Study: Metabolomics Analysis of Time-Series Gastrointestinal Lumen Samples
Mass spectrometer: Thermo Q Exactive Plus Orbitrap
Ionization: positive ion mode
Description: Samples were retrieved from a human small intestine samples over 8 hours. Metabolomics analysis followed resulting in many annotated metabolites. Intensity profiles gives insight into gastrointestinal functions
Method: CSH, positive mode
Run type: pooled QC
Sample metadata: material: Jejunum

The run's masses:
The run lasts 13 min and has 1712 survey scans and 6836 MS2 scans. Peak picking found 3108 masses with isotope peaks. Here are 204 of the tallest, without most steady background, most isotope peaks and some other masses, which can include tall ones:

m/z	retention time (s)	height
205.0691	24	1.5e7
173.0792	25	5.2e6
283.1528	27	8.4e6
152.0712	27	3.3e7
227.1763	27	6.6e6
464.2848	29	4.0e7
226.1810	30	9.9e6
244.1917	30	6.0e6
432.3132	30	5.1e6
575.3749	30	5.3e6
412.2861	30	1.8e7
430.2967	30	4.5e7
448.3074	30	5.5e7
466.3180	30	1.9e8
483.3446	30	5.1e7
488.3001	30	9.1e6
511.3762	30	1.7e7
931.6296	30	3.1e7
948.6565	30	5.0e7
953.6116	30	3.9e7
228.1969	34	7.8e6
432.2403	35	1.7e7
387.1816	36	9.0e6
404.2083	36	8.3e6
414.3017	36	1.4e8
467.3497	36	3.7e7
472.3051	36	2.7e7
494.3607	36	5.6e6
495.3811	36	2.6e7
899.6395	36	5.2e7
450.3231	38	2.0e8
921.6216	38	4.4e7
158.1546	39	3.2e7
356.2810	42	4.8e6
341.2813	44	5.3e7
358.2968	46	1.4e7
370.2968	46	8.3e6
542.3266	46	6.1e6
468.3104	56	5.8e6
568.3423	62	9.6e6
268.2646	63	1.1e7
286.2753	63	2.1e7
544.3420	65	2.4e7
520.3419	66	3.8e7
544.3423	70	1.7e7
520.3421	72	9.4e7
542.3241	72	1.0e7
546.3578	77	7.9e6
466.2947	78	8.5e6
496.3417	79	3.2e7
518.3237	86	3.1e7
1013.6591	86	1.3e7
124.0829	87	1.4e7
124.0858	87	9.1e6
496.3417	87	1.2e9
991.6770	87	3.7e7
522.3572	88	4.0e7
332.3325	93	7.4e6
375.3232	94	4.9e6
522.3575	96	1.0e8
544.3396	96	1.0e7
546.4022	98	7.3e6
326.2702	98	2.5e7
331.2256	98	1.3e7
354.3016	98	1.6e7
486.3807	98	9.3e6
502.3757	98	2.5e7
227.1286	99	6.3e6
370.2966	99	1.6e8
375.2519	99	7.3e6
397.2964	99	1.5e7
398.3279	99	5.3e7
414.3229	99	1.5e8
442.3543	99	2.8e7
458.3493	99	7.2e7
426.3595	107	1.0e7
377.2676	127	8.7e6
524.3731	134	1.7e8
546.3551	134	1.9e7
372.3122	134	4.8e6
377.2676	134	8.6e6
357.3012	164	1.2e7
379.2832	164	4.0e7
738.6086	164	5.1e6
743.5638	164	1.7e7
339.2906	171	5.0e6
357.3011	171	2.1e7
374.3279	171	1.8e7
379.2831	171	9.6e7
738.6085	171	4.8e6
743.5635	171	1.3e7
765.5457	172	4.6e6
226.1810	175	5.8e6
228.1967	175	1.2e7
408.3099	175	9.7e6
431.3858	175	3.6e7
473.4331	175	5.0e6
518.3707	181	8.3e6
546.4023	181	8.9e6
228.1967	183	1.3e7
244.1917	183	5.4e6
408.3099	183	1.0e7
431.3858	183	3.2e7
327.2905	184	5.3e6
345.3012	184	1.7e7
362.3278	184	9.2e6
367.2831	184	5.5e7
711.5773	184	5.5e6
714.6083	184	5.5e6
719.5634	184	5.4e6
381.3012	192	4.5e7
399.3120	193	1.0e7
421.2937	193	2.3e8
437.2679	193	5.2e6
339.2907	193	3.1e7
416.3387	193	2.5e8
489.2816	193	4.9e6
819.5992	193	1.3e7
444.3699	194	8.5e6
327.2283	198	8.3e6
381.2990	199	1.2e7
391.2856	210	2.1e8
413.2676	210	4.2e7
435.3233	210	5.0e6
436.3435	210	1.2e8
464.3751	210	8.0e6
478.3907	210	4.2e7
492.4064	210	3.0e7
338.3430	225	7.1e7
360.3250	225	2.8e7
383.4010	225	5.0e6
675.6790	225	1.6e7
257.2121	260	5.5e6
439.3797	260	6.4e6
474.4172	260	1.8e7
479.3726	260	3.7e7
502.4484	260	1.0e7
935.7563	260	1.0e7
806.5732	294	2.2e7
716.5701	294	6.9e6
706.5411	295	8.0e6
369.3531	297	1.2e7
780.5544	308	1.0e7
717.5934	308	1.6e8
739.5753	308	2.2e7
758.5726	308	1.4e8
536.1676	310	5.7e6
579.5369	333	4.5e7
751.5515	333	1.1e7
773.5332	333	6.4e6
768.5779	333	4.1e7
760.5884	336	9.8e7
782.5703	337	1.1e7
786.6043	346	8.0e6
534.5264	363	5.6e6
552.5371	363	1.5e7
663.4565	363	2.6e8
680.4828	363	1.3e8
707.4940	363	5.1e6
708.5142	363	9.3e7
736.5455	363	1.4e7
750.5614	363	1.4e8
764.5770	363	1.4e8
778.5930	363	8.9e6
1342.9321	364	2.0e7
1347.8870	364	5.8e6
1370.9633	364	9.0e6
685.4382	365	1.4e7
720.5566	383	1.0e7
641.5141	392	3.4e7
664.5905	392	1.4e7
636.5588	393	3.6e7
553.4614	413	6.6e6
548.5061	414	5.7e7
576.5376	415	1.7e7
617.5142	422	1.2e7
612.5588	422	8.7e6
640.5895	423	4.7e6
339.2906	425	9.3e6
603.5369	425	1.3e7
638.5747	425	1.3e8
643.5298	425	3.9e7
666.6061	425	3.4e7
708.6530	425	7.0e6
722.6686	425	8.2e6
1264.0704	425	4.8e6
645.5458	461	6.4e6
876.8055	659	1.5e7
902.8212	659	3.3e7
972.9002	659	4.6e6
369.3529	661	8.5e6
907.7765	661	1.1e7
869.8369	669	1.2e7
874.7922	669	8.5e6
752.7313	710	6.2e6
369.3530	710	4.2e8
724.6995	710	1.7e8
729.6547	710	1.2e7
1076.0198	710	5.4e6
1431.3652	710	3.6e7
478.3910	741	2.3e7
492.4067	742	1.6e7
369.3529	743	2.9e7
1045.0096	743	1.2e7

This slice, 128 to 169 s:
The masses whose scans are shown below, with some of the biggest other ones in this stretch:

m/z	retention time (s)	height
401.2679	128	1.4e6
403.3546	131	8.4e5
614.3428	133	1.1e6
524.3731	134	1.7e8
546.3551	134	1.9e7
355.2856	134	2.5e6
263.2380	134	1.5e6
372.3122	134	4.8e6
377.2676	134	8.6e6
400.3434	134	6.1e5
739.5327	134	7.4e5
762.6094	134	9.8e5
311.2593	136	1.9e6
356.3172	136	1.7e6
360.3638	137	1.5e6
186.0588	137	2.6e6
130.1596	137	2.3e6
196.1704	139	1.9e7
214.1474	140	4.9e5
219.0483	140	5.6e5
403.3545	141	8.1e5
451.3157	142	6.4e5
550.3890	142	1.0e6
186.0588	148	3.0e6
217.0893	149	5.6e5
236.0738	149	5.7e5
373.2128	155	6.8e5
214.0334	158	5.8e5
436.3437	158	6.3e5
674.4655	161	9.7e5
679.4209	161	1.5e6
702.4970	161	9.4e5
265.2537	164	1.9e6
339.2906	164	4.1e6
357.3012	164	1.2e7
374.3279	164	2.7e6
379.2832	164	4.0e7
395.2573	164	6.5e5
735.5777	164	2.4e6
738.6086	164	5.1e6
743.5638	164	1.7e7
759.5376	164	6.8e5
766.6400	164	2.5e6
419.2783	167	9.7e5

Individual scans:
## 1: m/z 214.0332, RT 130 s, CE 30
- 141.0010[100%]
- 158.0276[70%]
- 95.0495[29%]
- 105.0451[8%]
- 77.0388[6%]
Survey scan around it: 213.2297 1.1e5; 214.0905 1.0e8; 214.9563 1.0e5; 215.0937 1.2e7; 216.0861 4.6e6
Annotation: No confident formula. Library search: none. The spectrum may be mixed.

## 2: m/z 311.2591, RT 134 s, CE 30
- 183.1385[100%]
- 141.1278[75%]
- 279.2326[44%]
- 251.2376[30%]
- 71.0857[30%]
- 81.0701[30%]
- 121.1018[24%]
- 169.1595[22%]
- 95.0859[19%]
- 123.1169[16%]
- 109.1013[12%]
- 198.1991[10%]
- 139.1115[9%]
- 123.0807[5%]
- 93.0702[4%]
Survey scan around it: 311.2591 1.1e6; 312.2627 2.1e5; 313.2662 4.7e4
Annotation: Composition C19H35O3+; not identified further.
Peak assignments:
  71.0857: C5H11+
  81.0701: C6H9+
  93.0702: C7H9+
  95.0859: C7H11+
  109.1013: C8H13+
  121.1018: C9H13+
  123.0807: C8H11O+
  123.1169: C9H15+
  139.1115: C9H15O+
  141.1278: C9H17O+
  169.1595: C11H21O+
  183.1385: C11H19O2+
  251.2376: C17H31O+ (C2H4O2 lost)
  279.2326: C18H31O2+ (CH4O lost)

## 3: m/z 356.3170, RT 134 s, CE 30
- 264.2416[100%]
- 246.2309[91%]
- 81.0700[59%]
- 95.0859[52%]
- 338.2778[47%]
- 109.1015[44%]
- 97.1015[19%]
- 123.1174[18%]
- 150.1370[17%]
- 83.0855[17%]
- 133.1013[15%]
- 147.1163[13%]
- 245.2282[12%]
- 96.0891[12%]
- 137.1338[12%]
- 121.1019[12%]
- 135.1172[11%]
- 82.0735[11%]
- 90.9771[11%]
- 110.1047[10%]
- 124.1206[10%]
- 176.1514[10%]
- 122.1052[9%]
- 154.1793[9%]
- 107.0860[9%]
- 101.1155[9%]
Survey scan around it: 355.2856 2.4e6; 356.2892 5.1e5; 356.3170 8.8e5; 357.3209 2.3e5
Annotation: Best ion formula, uncertain: C21H42NO3+.

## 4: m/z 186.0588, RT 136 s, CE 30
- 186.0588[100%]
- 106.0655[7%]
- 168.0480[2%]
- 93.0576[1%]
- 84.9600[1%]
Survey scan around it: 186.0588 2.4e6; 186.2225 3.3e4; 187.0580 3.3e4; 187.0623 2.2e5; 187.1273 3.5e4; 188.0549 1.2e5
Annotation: Best ion formula, uncertain: C8H12NO2S+. This spectrum alone may not be enough to confirm it.
Peak assignments:
  93.0576: C6H7N+•
  106.0655: C7H8N+ (CH4O2S lost)
  168.0480: C8H10NOS+ (H2O lost)
  186.0588: C8H12NO2S+ (precursor)

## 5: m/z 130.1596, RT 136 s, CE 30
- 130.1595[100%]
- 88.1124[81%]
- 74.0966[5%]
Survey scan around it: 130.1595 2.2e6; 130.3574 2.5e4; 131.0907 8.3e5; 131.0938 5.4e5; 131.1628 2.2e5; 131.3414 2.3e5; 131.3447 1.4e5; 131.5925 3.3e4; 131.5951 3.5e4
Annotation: Composition C8H20N+; not identified further. Likely class: Organonitrogen compounds.
Peak assignments:
  74.0966: C4H12N+ (C4H8 lost)
  88.1124: C5H14N+ (C3H6 lost)
  130.1595: C8H20N+ (precursor)

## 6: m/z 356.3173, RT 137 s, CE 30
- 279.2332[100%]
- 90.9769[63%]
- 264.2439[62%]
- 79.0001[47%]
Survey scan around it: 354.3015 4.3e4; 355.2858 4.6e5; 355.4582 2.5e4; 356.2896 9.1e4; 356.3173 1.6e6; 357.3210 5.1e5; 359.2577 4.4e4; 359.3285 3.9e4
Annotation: Composition C21H42NO3+; not identified further.

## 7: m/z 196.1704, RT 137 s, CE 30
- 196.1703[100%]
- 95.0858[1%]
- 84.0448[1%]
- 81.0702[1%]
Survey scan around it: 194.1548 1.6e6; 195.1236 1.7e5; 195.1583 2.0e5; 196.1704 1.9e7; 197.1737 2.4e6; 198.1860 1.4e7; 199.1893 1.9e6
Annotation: Composition C12H22NO+; not identified further.
Peak assignments:
  81.0702: C6H9+
  84.0448: C4H6NO+
  95.0858: C7H11+
  196.1703: C12H22NO+ (precursor)

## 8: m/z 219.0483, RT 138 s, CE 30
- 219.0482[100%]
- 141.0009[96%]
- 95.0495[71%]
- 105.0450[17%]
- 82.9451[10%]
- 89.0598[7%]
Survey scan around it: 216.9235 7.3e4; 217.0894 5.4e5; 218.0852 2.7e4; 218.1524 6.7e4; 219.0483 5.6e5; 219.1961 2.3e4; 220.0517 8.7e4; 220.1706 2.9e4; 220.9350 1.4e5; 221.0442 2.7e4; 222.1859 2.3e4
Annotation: Composition C12H11O2S+; not identified further. Likely class: Benzene and substituted derivatives.
Peak assignments:
  95.0495: C6H7O+
  141.0009: C6H5O2S+ (C6H6 lost)
  219.0482: C12H11O2S+ (precursor)

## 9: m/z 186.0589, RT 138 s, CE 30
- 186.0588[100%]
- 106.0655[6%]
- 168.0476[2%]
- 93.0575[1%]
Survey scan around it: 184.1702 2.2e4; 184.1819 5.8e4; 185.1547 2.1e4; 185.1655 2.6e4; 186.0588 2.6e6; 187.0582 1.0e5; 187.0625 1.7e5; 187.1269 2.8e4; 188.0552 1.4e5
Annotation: Best ion formula, uncertain: C8H12NO2S+. This spectrum alone may not be enough to confirm it.
Peak assignments:
  93.0575: C6H7N+•
  106.0655: C7H8N+ (CH4O2S lost)
  168.0476: C8H10NOS+ (H2O lost)
  186.0588: C8H12NO2S+ (precursor)

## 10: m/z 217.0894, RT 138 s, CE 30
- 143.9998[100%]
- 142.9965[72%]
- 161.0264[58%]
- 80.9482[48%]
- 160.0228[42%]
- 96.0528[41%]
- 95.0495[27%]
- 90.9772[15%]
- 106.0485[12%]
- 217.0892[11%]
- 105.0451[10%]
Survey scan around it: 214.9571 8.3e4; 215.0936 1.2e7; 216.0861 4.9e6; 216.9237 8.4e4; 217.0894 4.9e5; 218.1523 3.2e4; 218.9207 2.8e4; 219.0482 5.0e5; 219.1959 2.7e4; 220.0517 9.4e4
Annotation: Losses from the precursor: C4H8 to 161.0264. Small ions: 95.0495 C6H7O+. No confident formula. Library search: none.

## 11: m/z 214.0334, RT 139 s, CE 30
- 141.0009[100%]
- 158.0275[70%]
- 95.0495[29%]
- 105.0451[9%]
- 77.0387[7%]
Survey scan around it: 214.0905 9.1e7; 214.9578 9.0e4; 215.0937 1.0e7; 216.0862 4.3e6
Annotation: No confident formula. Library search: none. The spectrum may be mixed.

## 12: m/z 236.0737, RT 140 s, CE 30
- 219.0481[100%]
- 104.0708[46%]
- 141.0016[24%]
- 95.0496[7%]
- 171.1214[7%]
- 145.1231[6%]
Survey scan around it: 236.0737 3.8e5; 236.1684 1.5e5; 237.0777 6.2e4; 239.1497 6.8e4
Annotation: Small ions: 104.0708 C4H10NO2+, 95.0496 C6H7O+. No confident formula. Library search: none.

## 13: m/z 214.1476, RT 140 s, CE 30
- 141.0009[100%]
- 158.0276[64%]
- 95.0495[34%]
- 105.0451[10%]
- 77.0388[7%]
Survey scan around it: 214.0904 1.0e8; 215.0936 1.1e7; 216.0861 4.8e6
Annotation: No confident formula. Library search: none. The spectrum may be mixed.

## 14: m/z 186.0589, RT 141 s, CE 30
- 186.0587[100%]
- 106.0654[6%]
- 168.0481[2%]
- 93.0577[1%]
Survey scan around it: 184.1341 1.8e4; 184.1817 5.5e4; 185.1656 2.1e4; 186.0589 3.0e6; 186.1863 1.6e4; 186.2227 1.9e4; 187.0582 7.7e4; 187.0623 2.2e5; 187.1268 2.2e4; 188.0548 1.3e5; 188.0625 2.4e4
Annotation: Best ion formula, uncertain: C8H12NO2S+. This spectrum alone may not be enough to confirm it.
Peak assignments:
  93.0577: C6H7N+•
  106.0654: C7H8N+ (CH4O2S lost)
  168.0481: C8H10NOS+ (H2O lost)
  186.0587: C8H12NO2S+ (precursor)

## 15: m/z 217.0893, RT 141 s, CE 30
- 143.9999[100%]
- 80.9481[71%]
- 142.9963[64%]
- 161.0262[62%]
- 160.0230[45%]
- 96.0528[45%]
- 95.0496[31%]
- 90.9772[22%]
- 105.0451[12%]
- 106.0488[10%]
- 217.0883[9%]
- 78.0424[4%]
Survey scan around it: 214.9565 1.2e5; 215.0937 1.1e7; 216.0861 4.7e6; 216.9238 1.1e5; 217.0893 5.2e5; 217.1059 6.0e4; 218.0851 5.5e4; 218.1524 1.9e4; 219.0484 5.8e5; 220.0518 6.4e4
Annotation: Losses from the precursor: C4H8 to 161.0262. Small ions: 95.0496 C6H7O+. No confident formula. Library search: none.

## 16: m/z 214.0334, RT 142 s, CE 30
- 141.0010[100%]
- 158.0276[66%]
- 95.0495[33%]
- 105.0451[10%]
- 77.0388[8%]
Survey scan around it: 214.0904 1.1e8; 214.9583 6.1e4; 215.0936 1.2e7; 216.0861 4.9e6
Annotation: No confident formula. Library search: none. The spectrum may be mixed.

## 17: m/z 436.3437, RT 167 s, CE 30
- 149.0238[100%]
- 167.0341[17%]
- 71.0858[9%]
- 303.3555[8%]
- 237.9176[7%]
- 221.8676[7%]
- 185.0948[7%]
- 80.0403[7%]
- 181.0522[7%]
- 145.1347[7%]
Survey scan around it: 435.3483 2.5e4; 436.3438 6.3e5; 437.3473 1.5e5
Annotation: Ion C26H46NO4+, likely [M+NH4]+ of C26H42O4; structure open. Likely class: Benzene and substituted derivatives.
Ranked candidates for C26H42O4 [M+NH4]+:
  0.11 Dinonyl phthalate, CCCCCCCCCOC(=O)c1ccccc1C(=O)OCCCCCCCCC
  0.05 Octyl decyl phthalate, CCCCCCCCCCOC(=O)c1ccccc1C(=O)OCCCCCCCC
  0.04 1-O-heptyl 2-O-undecyl benzene-1,2-dicarboxylate, CCCCCCCCCCCOC(=O)c1ccccc1C(=O)OCCCCCCC
  0.03 bis(2-ethylheptyl) benzene-1,2-dicarboxylate, CCCCCC(CC)COC(=O)c1ccccc1C(=O)OCC(CC)CCCCC
  0.77 other
Peak assignments:
  71.0858: C5H11+
  149.0238: C8H5O3+
  167.0341: C8H7O4+

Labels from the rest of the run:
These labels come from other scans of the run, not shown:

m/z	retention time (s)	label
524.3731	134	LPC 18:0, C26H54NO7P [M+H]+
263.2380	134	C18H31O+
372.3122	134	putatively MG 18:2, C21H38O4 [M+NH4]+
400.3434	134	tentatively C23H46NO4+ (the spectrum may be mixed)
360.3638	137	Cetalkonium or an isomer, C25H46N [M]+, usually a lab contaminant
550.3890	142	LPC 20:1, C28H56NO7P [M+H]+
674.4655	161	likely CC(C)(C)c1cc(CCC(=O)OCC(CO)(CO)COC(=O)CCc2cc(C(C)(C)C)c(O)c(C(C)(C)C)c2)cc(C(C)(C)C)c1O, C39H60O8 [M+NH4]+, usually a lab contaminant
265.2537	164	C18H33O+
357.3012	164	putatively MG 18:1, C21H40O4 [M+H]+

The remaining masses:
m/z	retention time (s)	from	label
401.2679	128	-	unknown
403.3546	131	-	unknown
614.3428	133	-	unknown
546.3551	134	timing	probably [M+Na]+ of the molecule that gives 524.3731 (LPC 18:0)
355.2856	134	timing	probably [M+H]+ of the molecule that gives 372.3122 (putatively MG 18:2)
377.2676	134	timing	probably [M+Na]+ of the molecule that gives 372.3122 (putatively MG 18:2)
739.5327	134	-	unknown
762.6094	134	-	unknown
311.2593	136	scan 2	C19H35O3+
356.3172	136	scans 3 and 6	tentatively C21H42NO3+
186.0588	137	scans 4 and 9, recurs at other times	tentatively C8H12NO2S+ (perhaps background, or a peak's tail)
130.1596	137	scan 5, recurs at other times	C8H20N+ (perhaps background, or a peak's tail)
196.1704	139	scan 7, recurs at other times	C12H22NO+ (perhaps background, or a peak's tail)
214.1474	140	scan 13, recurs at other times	unknown (perhaps background, or a peak's tail)
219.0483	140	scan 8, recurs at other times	C12H11O2S+ (perhaps background, or a peak's tail)
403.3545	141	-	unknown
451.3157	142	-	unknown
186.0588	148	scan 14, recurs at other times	tentatively C8H12NO2S+ (perhaps background, or a peak's tail)
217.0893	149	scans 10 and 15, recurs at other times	unknown (perhaps background, or a peak's tail)
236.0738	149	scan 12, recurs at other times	unknown (perhaps background, or a peak's tail)
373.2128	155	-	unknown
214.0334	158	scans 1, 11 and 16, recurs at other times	unknown (perhaps background, or a peak's tail)
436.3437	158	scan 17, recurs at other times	probably C26H42O4 [M+NH4]+ (perhaps background, or a peak's tail)
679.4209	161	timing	probably [M+Na]+ of the molecule that gives 674.4655 (C39H60O8), usually a lab contaminant
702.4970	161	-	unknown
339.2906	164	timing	probably [M+H-H2O]+ of the molecule that gives 357.3012 (putatively MG 18:1)
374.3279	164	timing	probably [M+NH4]+ of the molecule that gives 357.3012 (putatively MG 18:1)
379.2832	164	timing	probably [M+Na]+ of the molecule that gives 357.3012 (putatively MG 18:1)
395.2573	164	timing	probably [M+K]+ of the molecule that gives 357.3012 (putatively MG 18:1)
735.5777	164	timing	probably [2M+Na]+ of the molecule that gives 357.3012 (putatively MG 18:1)
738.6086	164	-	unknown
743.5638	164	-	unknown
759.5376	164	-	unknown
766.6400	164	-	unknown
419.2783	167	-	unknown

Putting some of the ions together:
- At 134 s, 2 masses probably come from one molecule, LPC 18:0 (C26H54NO7P): 524.3731 [M+H]+ and 546.3551 [M+Na]+.
- At 134 s, 3 masses probably come from one molecule, putatively MG 18:2 (C21H38O4): 372.3122 [M+NH4]+, 355.2856 [M+H]+ and 377.2676 [M+Na]+.
- At 161 s, 2 masses probably come from one molecule, likely CC(C)(C)c1cc(CCC(=O)OCC(CO)(CO)COC(=O)CCc2cc(C(C)(C)C)c(O)c(C(C)(C)C)c2)cc(C(C)(C)C)c1O (C39H60O8), usually a lab contaminant: 674.4655 [M+NH4]+ and 679.4209 [M+Na]+.
- At 164 s, 6 masses probably come from one molecule, putatively MG 18:1 (C21H40O4): 357.3012 [M+H]+, 379.2832 [M+Na]+, 374.3279 [M+NH4]+, 395.2573 [M+K]+, 339.2906 [M+H-H2O]+ and 735.5777 [2M+Na]+.